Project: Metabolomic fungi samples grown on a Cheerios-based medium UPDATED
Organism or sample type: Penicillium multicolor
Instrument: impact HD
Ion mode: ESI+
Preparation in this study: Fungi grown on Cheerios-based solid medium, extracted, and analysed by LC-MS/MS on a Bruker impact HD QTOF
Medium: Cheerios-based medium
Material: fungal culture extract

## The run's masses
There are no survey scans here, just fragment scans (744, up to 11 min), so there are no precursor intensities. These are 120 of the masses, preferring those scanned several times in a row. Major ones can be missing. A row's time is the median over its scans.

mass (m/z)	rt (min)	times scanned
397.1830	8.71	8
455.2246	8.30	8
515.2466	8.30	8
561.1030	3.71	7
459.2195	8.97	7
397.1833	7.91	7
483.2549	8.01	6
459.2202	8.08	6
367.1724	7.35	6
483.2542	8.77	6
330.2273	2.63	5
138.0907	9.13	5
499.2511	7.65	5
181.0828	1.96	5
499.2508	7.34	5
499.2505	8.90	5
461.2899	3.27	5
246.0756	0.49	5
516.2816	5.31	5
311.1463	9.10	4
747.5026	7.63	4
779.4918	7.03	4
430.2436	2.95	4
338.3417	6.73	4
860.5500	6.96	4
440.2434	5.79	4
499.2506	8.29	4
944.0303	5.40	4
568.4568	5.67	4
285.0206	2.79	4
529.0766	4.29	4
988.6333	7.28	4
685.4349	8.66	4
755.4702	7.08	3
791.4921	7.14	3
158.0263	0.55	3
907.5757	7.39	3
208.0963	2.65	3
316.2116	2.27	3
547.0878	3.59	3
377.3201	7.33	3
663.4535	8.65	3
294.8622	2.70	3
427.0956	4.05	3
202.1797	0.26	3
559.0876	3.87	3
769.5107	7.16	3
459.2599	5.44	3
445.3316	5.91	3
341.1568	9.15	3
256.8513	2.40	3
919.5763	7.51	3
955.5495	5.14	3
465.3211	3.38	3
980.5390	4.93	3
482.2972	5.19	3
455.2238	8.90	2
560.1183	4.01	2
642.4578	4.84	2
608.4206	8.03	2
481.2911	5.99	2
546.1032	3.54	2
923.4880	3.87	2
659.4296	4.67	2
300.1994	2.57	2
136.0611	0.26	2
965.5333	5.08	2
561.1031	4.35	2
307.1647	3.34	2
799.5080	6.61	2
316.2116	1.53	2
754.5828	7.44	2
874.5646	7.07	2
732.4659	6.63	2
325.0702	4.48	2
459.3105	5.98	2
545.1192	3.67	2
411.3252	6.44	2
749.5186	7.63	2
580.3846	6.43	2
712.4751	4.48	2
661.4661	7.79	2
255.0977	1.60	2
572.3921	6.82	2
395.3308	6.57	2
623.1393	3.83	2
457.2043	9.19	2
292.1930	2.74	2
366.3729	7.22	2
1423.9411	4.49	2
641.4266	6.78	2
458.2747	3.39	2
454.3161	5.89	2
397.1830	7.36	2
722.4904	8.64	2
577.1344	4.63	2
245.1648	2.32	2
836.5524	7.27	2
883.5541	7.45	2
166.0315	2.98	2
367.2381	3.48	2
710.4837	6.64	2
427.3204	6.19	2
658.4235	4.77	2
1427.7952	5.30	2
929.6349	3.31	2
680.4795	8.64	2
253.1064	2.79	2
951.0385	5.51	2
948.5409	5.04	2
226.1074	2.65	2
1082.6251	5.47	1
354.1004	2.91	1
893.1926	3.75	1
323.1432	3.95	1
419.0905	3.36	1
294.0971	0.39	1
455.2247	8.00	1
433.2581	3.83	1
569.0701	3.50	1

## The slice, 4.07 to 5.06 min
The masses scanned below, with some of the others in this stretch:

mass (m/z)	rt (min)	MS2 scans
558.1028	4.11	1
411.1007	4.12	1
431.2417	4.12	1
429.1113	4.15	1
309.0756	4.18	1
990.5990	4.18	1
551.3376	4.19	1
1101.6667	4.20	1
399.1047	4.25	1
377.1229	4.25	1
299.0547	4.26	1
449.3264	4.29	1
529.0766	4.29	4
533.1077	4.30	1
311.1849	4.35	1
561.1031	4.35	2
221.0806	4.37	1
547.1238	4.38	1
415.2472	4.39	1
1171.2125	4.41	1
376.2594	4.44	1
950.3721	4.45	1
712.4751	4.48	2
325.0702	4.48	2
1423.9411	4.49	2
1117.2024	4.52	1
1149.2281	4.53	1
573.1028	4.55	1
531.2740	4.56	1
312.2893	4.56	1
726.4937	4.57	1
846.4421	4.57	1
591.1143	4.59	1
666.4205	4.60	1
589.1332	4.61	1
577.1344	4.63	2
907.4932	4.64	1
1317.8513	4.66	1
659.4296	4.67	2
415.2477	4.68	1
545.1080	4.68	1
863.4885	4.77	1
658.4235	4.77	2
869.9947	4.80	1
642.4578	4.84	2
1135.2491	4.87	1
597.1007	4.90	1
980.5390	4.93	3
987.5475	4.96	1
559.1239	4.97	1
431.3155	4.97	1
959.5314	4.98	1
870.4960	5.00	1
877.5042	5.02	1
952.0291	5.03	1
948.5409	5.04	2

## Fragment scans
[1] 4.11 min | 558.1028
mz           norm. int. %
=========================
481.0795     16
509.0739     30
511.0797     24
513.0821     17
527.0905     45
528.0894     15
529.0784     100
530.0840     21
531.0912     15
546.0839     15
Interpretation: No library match. Formula: undetermined. Losses from the precursor: HCN to 531.0912, CH2O to 528.0894.

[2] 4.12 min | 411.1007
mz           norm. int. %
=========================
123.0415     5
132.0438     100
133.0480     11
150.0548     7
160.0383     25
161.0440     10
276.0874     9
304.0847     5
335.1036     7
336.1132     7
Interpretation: Best ion formula, uncertain: C21H19N2O5S+.
Peaks:
132.0438: C8H6NO+
150.0548: C8H8NO2+
160.0383: C9H6NO2+

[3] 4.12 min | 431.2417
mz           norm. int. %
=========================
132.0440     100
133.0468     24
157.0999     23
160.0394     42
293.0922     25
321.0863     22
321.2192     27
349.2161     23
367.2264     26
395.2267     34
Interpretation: Best ion formula, uncertain: C25H35O6+.

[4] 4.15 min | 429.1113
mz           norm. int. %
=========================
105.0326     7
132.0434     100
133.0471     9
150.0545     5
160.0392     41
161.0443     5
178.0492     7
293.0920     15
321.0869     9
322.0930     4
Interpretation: Best ion formula, uncertain: C21H21N2O6S+.
Peaks:
105.0326: C7H5O+
132.0434: C8H6NO+
150.0545: C8H8NO2+
160.0392: C9H6NO2+
178.0492: C9H8NO3+
321.0869: C18H13N2O4+

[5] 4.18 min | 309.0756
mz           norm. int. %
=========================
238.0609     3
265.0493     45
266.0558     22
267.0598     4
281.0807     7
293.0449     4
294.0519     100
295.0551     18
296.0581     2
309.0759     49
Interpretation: [M+H]+ of C18H12O5; a weak lead is COc1cc2c(c3oc4ccccc4c(=O)c13)C1C=COC1O2 or something close to it. Class: Benzopyrans.
Peaks:
265.0493: C16H9O4+
266.0558: C16H10O4+•
281.0807: C17H13O4+
294.0519: C17H10O5+•
309.0759: precursor

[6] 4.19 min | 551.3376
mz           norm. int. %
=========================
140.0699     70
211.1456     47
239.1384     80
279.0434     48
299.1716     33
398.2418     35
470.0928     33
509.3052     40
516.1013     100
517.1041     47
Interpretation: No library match. Formula: undetermined. Small ions: 140.0699 C7H10NO2+.

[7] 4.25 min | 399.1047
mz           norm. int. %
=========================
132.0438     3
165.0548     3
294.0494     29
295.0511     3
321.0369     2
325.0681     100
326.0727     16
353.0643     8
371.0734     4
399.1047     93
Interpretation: C19H20NaO8+; most likely C19H20O8 as [M+Na]+. No structure assigned. Class: Benzene and substituted derivatives.
Peaks:
294.0494: C15H11NaO5+•
399.1047: precursor
Chance of each structure for C19H20O8 [M+Na]+:
Pestalotione D, CCOC(=O)c1c(O)cc(C)cc1Oc1c(O)cc(OC)cc1C(=O)OC 16%
Ethyl Asterrate, CCOC(=O)c1c(O)cc(C)cc1Oc1c(OC)cc(O)cc1C(=O)OC 15%
none of these 69%

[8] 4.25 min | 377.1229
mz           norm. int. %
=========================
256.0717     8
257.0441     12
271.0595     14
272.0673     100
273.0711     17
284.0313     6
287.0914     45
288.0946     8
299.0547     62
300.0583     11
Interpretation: Appears at about the same time as scan 7, and together they fit one molecule, C19H20O8, as [M+Na]+ there and [M+H]+ here. That would make the ion C19H21O8+.
Peaks:
257.0441: C14H9O5+
271.0595: C15H11O5+
272.0673: C15H12O5+•
287.0914: C16H15O5+
299.0547: C16H11O6+

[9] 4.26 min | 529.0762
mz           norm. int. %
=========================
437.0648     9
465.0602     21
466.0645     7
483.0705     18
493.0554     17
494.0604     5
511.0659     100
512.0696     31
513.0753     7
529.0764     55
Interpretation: Ion C28H17O11+; neutral C28H16O11, RDBE 21; structure open.
Peaks:
483.0705: C27H15O9+
511.0659: C28H15O10+
529.0764: precursor

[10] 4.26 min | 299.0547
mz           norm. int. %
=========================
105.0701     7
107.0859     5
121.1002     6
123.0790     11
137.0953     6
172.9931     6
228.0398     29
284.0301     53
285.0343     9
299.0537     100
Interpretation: Best ion formula, uncertain: C16H11O6+.
Peaks:
228.0398: C13H8O4+•
284.0301: C15H8O6+•
299.0537: precursor
Chance of each structure for C16H10O6 [M+H]+:
3'-Methoxycoumestrol, COc1cc2c(cc1O)oc1c3ccc(O)cc3oc(=O)c21 6%
Isotrifoliol, COc1cc(O)cc2oc(=O)c3c4ccc(O)cc4oc3c12 5%
none of these 89%

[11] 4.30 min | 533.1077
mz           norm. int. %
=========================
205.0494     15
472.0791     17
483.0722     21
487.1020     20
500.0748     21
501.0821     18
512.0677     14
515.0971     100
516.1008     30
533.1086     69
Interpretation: Best ion formula, uncertain: C28H21O11+.
Peaks:
205.0494: C11H9O4+
487.1020: C27H19O9+
515.0971: C28H19O10+
533.1086: precursor

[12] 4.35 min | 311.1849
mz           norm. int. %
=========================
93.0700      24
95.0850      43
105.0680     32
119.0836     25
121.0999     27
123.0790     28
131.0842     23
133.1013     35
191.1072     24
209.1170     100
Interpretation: C17H27O5+; most likely C17H26O5 as [M+H]+. No structure assigned.
Peaks:
93.0700: C7H9+
95.0850: C7H11+
121.0999: C9H13+
131.0842: C10H11+
133.1013: C10H13+
209.1170: C12H17O3+
Chance of each structure for C17H26O5 [M+H]+:
Botrydial, CC(=O)OC1CC(C)C(C=O)C2(O)C1C(C)(C)CC2(C)C=O 10%
10-dehydroxy dihydrobotrydialone, CC(=O)OC1CC(C)C2COC(=O)C3(C)CC(C)(C)C1C23O 4%
10-Oxo-dihydrobotrydial, CC(=O)OC1CC(C)C2C(=O)OCC3(C)CC(C)(C)C1C23O 4%
none of these 82%

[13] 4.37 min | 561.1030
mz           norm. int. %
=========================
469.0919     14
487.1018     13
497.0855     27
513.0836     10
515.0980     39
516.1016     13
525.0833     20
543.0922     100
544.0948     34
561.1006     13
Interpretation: C29H21O12+; most likely C29H20O12 as [M+H]+. No structure assigned.
Peaks:
487.1018: C27H19O9+
497.0855: C28H17O9+
543.0922: C29H19O11+
561.1006: precursor

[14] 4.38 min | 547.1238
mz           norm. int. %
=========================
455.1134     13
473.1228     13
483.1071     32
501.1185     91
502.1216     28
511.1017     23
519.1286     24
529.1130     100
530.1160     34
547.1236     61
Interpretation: Best ion formula, uncertain: C29H23O11+.

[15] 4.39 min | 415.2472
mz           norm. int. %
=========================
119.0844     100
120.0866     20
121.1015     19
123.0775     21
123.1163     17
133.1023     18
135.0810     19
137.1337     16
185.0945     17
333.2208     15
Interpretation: Ion formula C25H35O5+; adduct and structure open.
Peaks:
119.0844: C9H11+
121.1015: C9H13+
123.1163: C9H15+
185.0945: C13H13O+
333.2208: C24H29O+

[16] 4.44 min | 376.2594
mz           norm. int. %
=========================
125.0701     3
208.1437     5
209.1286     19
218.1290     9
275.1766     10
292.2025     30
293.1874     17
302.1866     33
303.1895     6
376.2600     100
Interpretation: Likely CC(C)(C)C(=O)Nc1cc(NC(=O)C(C)(C)C)cc(NC(=O)C(C)(C)C)c1 (C21H33N3O3, [M+H]+). Class: Benzene and substituted derivatives.
Peaks:
125.0701: C6H9N2O+
208.1437: C11H18N3O+
218.1290: C14H18O2+•
292.2025: C18H28O3+•
293.1874: C19H23N3+•
302.1866: C19H26O3+•
376.2600: precursor
Chance of each structure for C21H33N3O3 [M+H]+:
CC(C)(C)C(=O)Nc1cc(NC(=O)C(C)(C)C)cc(NC(=O)C(C)(C)C)c1 71%
none of these 29%

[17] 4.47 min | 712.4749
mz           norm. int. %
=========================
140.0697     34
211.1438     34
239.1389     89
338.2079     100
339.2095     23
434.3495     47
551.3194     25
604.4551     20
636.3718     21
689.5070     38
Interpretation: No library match. Formula: undetermined. Small ions: 140.0697 C7H10NO2+.

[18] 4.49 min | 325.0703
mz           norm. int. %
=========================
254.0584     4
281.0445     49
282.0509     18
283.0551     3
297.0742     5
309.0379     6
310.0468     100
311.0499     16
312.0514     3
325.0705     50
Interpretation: Neutral formula C18H12O6 ([M+H]+); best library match Sterigmatocystin, SMILES COc1cc2c(c3oc4cccc(O)c4c(=O)c13)C1C=COC1O2. Belongs to Sterigmatocystins.
Peaks:
282.0509: C16H10O5+•
297.0742: C17H13O5+
309.0379: C17H9O6+
310.0468: C17H10O6+•
325.0705: precursor

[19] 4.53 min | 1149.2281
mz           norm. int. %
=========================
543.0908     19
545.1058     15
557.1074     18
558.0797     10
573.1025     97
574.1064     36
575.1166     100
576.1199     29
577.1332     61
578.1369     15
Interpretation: Best ion formula, uncertain: C60H45O24+. Some main peaks are unassigned, so the spectrum may be mixed.

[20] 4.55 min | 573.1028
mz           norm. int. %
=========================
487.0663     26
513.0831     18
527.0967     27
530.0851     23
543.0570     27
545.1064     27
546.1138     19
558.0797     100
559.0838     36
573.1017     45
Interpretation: Best ion formula, uncertain: C30H21O12+.

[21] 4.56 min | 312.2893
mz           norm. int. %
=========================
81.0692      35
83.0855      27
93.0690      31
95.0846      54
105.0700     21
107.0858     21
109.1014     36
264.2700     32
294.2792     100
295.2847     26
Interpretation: Ion formula C19H38NO2+; adduct and structure open.
Peaks:
81.0692: C6H9+
83.0855: C6H11+
93.0690: C7H9+
95.0846: C7H11+
105.0700: C8H9+
107.0858: C8H11+
109.1014: C8H13+

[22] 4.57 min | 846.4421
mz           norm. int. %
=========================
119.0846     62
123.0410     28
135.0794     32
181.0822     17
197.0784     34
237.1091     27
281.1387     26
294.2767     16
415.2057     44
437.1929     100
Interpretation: Best ion formula, uncertain: C48H64NO12+. This ion alone may not settle the call.
Peaks:
119.0846: C9H11+
135.0794: C9H11O+
281.1387: C18H19NO2+•
294.2767: C19H36NO+
437.1929: C26H29O6+

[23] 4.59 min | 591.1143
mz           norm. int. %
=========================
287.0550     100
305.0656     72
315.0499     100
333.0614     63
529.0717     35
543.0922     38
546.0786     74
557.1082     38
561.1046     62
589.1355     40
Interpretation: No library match. Formula: undetermined.

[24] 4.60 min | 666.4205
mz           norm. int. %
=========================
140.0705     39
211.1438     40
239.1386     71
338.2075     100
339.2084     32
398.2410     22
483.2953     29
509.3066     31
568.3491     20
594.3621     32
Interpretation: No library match. Formula: undetermined. Small ions: 140.0705 C7H10NO2+.

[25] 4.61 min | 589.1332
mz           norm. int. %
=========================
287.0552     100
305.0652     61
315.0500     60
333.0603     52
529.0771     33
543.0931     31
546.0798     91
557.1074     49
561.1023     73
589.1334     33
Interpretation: Best ion formula, uncertain: C31H25O12+.
Peaks:
305.0652: C15H13O7+
315.0500: C16H11O7+
333.0603: C16H13O8+
557.1074: C30H21O11+
561.1023: C29H21O12+
589.1334: precursor

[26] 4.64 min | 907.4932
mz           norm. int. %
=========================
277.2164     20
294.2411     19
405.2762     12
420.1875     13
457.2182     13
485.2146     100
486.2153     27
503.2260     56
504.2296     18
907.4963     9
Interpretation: Likely Aselacin C, CCCCCC=CC=CC(=O)CCCCCCCC(=O)NC(CCC(N)=O)C(=O)NC1C(=O)NCCC(=O)NC(Cc2c[nH]c3ccccc23)C(=O)NC(CO)C(=O)NCC(=O)OC1C or a close isomer (C46H66N8O11, [M+H]+). Class: Peptidomimetics.
Peaks:
294.2411: C18H32NO2+
405.2762: C28H37O2+
907.4963: precursor

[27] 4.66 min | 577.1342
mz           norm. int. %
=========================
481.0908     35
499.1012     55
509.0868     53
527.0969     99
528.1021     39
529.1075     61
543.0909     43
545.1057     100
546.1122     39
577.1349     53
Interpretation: Best ion formula, uncertain: C30H25O12+.
Peaks:
481.0908: C28H17O8+
499.1012: C28H19O9+
527.0969: C29H19O10+
543.0909: C29H19O11+
545.1057: C29H21O11+
546.1122: C29H22O11+•
577.1349: precursor

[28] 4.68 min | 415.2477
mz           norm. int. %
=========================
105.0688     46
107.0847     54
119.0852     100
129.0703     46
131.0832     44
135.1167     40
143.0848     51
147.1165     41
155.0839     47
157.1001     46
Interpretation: Ion formula C25H35O5+; adduct and structure open.
Peaks:
105.0688: C8H9+
107.0847: C8H11+
119.0852: C9H11+
129.0703: C10H9+
135.1167: C10H15+
143.0848: C11H11+
147.1165: C11H15+
155.0839: C12H11+
157.1001: C12H13+

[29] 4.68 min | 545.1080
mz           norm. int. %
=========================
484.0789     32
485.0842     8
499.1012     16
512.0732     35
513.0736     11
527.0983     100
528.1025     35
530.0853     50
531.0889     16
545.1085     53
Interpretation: Level 4: C20H15F2N10O7+.
Peaks:
499.1012: C19H13F2N10O5+
512.0732: C19H10F2N10O6+•
527.0983: C20H13F2N10O6+
530.0853: C19H12F2N10O7+•
545.1085: precursor

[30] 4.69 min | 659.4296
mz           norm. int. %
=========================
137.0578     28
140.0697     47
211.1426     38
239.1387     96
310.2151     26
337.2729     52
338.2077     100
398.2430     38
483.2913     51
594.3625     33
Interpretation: Best ion formula, uncertain: C40H60NaO6+. This scan alone may not settle the call.

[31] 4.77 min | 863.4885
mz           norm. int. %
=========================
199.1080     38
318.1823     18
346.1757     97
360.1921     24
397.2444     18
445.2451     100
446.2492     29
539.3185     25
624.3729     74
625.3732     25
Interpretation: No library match. Formula: undetermined.

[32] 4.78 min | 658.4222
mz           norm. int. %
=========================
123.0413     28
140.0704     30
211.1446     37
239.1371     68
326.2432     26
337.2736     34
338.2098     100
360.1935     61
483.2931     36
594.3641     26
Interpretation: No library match. Formula: undetermined. Small ions: 140.0704 C7H10NO2+.

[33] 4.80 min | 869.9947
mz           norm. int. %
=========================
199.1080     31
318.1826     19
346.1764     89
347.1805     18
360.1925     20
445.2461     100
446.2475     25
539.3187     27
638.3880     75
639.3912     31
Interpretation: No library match. Formula: undetermined.

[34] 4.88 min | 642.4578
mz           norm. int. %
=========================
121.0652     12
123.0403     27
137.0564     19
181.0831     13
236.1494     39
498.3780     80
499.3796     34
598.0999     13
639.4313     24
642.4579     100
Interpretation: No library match. Formula: undetermined.

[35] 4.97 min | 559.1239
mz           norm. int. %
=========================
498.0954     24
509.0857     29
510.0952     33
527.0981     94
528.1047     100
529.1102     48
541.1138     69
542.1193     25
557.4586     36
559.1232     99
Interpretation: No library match. Formula: undetermined.

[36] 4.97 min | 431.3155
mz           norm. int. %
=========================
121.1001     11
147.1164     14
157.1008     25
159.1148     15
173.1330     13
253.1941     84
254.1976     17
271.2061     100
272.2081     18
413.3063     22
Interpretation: C27H43O4+; most likely C27H42O4 as [M+H]+. No structure assigned.

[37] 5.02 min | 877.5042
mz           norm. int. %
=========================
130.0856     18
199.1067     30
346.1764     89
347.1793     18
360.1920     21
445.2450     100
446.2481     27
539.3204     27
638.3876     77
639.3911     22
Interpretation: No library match. Formula: undetermined. Small ions: 130.0856 C6H12NO2+.

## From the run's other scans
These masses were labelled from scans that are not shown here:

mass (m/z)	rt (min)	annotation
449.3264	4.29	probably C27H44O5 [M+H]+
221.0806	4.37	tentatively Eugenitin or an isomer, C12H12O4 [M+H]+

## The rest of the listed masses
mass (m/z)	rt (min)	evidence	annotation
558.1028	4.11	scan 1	unassigned
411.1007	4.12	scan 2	tentatively C21H19N2O5S+
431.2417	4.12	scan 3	tentatively C25H35O6+
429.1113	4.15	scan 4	tentatively C21H21N2O6S+
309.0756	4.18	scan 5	tentatively COc1cc2c(c3oc4ccccc4c(=O)c13)C1C=COC1O2 or an isomer, C18H12O5 [M+H]+
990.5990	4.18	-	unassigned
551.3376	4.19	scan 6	unassigned
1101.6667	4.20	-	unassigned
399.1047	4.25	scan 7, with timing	probably [M+Na]+ of the molecule that gives 377.1229 (C19H20O8)
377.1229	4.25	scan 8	probably C19H20O8 [M+H]+
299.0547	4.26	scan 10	tentatively C16H11O6+
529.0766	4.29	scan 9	C28H17O11+
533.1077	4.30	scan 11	tentatively C28H21O11+
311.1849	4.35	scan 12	probably C17H26O5 [M+H]+
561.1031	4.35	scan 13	probably C29H20O12 [M+H]+
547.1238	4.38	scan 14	tentatively C29H23O11+
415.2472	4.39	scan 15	C25H35O5+
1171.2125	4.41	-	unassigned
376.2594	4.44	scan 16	likely CC(C)(C)C(=O)Nc1cc(NC(=O)C(C)(C)C)cc(NC(=O)C(C)(C)C)c1, C21H33N3O3 [M+H]+, usually a lab contaminant
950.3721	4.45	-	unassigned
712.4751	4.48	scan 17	unassigned
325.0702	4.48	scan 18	putatively Sterigmatocystin, C18H12O6 [M+H]+
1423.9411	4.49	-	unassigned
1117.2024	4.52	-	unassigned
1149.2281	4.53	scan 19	tentatively C60H45O24+ (the spectrum may be mixed)
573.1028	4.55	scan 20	tentatively C30H21O12+
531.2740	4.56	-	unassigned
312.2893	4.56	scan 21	C19H38NO2+
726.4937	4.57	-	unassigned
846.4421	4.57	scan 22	tentatively C48H64NO12+
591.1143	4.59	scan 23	unassigned
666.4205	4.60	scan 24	unassigned
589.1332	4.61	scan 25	tentatively C31H25O12+
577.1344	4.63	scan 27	tentatively C30H25O12+
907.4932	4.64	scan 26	likely Aselacin C or an isomer, C46H66N8O11 [M+H]+
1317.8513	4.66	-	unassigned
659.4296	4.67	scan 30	tentatively C40H60NaO6+
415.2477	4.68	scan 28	C25H35O5+
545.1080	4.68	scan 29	C20H15F2N10O7+
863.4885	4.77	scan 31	unassigned
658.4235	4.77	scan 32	unassigned
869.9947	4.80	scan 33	unassigned
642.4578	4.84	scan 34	unassigned
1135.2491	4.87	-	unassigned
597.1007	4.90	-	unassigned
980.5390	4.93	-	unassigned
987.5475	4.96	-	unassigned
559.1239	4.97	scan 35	unassigned
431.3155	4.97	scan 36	probably C27H42O4 [M+H]+
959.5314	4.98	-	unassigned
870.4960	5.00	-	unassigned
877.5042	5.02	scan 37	unassigned
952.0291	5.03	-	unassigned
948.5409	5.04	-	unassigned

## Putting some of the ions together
- At 4.25 min, 2 masses probably come from one molecule, C19H20O8: 377.1229 [M+H]+ and 399.1047 [M+Na]+.